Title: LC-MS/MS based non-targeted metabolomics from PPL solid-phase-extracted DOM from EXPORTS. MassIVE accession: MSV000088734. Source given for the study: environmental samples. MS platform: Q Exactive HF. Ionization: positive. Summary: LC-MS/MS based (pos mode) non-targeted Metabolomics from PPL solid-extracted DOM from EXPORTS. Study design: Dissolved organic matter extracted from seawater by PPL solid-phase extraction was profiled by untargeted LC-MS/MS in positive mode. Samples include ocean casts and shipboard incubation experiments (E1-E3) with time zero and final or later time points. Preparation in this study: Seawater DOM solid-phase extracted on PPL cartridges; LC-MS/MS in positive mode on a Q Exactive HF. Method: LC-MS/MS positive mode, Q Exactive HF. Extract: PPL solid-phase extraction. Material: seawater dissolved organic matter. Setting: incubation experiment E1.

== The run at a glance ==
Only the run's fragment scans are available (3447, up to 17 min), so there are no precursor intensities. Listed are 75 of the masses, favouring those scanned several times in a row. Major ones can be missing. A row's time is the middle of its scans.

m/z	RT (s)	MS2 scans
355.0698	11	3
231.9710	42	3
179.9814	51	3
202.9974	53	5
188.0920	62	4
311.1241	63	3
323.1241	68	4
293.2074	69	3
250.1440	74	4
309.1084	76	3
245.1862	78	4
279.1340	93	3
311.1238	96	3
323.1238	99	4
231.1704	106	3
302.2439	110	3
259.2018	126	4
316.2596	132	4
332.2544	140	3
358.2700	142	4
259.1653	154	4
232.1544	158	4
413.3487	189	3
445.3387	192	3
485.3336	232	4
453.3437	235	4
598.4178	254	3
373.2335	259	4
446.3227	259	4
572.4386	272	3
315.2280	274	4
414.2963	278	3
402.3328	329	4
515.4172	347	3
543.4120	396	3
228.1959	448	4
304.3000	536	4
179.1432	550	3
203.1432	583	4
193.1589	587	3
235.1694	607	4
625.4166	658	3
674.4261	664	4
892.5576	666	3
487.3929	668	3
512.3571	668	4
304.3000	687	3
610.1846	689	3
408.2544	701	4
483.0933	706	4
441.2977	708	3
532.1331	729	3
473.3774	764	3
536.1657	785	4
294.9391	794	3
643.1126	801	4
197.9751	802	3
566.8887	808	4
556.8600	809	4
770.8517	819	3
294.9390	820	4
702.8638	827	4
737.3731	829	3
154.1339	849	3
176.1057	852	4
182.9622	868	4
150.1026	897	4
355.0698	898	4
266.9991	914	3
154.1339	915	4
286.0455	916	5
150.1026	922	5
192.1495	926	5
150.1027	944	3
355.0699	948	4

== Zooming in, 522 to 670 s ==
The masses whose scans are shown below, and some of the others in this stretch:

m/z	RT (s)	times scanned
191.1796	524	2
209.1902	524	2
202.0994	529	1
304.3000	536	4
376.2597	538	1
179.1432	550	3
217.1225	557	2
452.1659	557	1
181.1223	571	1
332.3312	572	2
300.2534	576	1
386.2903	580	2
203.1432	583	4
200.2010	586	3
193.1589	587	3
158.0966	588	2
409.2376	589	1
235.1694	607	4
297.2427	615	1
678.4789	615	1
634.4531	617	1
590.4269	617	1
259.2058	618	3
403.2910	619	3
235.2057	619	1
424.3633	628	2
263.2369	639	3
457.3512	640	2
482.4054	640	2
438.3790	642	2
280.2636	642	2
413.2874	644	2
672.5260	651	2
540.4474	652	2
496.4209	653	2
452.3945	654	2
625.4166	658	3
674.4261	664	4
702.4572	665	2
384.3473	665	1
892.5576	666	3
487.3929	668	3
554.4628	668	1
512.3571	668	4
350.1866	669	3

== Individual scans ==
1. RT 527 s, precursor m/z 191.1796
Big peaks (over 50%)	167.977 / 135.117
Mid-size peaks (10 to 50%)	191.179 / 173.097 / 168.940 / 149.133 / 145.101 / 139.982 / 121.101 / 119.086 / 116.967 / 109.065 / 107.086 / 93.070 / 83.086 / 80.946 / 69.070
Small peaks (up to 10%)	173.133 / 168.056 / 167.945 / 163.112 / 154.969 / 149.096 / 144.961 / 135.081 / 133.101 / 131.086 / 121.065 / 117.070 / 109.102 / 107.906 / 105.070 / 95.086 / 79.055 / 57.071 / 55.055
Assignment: The ion is C14H23+.

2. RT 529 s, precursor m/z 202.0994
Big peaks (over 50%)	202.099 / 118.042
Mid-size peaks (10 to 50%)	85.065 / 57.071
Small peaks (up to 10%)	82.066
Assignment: Fragments with one fitting formula: 85.065 C5H9O+, 57.071 C4H9+. Formula: undetermined. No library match.

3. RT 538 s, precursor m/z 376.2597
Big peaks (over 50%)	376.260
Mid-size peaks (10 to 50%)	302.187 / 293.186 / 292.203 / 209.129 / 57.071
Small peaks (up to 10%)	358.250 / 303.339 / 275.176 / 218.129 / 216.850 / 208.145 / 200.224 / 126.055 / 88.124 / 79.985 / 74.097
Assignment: The ion is C21H34N3O3+. Likely class: Benzene and substituted derivatives.

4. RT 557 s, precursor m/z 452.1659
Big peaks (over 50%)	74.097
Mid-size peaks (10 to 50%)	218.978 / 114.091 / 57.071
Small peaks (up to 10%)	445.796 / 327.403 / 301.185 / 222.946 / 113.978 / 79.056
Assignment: Fragments with one fitting formula: 114.091 C6H12NO+, 74.097 C4H12N+, 57.071 C4H9+. Formula: undetermined. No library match.

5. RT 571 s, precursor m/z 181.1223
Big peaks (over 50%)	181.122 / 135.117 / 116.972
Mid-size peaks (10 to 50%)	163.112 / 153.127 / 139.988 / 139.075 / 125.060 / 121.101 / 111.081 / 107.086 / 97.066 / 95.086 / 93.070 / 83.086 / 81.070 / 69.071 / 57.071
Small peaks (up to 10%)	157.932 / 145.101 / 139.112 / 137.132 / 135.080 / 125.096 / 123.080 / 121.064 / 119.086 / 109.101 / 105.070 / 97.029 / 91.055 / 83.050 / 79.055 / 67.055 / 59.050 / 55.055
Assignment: Peaks explained: 135.117 C10H15+, 125.060 C7H9O2+, 95.086 C7H11+, 83.086 C6H11+. Likely formula C11H16O2 ([M+H]+, ion C11H17O2+).

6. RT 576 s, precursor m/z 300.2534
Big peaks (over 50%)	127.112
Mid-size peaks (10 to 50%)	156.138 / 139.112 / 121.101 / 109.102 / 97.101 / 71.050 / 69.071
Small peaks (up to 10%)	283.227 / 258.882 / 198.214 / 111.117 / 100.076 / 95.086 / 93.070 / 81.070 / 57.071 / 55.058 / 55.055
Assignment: The ion is C17H34NO3+.

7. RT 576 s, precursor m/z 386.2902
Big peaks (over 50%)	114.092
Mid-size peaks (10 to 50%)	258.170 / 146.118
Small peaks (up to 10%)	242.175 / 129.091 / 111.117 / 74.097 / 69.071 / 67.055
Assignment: Likely formula C21H39NO5 ([M+H]+, ion C21H40NO5+). Likely class: Fatty Acyls.

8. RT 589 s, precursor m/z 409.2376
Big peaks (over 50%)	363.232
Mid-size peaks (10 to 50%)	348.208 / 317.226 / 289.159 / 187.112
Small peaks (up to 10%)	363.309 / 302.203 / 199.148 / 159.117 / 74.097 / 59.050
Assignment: Likely formula C26H32O4 ([M+H]+, ion C26H33O4+).

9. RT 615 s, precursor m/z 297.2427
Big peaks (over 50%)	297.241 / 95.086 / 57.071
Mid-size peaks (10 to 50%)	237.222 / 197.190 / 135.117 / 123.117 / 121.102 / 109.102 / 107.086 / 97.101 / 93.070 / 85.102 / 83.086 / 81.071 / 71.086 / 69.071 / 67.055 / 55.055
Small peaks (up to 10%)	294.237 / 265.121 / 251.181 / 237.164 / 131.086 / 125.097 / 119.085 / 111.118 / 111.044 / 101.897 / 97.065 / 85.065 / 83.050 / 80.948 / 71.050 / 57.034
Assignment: Tentative: FA 18:2;O (C18H32O3, [M+H]+). Class: fatty acid.

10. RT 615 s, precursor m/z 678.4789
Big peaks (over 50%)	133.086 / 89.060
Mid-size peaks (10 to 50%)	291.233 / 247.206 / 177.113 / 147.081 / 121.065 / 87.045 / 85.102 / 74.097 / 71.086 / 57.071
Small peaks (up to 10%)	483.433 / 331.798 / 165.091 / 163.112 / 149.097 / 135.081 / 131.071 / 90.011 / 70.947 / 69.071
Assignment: Fragment formulas: 291.233 C19H31O2+, 133.086 C6H13O3+, 89.060 C4H9O2+, 71.086 C5H11+. The ion is C35H68NO11+. Likely class: Phenol ethers.

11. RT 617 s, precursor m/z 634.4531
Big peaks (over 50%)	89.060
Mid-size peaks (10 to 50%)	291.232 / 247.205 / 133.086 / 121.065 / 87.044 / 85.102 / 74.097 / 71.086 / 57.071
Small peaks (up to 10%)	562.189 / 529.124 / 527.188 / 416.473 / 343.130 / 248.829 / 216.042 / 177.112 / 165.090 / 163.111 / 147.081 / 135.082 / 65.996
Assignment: The ion is C33H64NO10+.

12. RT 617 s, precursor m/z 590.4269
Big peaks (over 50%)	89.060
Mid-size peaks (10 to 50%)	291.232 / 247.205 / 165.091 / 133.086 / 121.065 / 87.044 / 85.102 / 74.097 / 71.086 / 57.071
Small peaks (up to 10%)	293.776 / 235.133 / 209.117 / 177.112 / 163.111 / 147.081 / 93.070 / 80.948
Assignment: Fragments: 121.065 C8H9O+, 85.102 C6H13+, 71.086 C5H11+, 57.071 C4H9+. The ion is C31H60NO9+. Likely class: Phenol ethers.

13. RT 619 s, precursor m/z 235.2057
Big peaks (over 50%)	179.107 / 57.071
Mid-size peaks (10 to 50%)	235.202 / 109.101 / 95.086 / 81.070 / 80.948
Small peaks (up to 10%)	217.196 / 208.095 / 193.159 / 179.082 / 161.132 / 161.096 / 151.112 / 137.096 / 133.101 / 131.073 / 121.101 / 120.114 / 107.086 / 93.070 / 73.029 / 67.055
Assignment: The ion is C16H27O+.

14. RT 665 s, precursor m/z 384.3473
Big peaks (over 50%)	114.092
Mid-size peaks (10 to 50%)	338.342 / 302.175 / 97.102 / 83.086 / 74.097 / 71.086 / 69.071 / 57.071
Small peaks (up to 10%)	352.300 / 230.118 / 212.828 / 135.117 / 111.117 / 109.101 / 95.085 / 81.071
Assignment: Fragments: 338.342 C22H44NO+, 114.092 C6H12NO+, 97.102 C7H13+, 83.086 C6H11+, 74.097 C4H12N+, 57.071 C4H9+. Likely formula C23H45NO3 ([M+H]+, ion C23H46NO3+).
Possible structures for C23H45NO3 [M+H]+ (probability): CCCCCCCCCCCCCCCCC(=O)NCCCCCC(=O)O (in silico): 0.11 | 2-(heptadecanoylamino)-4-methylpentanoic acid, CCCCCCCCCCCCCCCCC(=O)NC(CC(C)C)C(=O)O (in silico): 0.05 | not listed: 0.84

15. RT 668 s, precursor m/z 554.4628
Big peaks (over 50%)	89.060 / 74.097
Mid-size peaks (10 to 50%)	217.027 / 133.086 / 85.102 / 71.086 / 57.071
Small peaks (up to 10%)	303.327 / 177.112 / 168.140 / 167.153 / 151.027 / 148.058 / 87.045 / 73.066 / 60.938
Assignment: The ion is C29H64NO8+. Likely class: Organooxygen compounds.

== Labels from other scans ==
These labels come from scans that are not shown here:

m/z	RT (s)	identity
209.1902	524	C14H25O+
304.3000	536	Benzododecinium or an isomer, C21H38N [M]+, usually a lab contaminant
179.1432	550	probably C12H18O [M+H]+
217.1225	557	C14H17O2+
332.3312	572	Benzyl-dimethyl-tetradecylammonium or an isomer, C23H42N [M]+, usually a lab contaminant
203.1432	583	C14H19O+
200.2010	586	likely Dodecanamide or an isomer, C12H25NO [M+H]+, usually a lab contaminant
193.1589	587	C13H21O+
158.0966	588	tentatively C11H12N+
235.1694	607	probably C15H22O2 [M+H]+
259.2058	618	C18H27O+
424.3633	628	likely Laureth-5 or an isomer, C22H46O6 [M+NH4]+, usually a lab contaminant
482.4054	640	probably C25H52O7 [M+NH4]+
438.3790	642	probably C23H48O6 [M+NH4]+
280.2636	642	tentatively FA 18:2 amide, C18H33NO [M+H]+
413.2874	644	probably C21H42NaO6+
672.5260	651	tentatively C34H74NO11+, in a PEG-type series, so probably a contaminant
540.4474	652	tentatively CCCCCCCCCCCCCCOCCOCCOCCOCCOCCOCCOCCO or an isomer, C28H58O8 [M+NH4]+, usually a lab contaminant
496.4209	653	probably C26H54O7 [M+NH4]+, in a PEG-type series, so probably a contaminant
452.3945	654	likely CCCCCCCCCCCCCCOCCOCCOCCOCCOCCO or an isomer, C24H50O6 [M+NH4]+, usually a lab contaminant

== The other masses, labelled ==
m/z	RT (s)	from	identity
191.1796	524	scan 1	C14H23+
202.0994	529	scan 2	unlabelled
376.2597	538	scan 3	C21H34N3O3+
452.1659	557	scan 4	unlabelled
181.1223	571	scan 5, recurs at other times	probably C11H16O2 [M+H]+ (perhaps background, or a peak's tail)
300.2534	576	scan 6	C17H34NO3+
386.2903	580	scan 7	probably C21H39NO5 [M+H]+
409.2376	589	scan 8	probably C26H32O4 [M+H]+
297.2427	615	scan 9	tentatively FA 18:2;O or an isomer, C18H32O3 [M+H]+
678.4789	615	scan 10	C35H68NO11+
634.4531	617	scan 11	C33H64NO10+
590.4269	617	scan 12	C31H60NO9+
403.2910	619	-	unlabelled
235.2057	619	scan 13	C16H27O+
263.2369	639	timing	probably [M+H-NH3]+ of the molecule that gives 280.2636 (tentatively FA 18:2 amide)
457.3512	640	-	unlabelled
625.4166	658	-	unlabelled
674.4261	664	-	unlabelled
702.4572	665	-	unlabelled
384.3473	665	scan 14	probably C23H45NO3 [M+H]+
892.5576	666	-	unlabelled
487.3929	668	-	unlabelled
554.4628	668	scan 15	C29H64NO8+
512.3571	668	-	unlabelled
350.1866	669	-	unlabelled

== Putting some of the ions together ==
- At 642 s, 2 masses probably come from one molecule, tentatively FA 18:2 amide (C18H33NO): 280.2636 [M+H]+ and 263.2369 [M+H-NH3]+.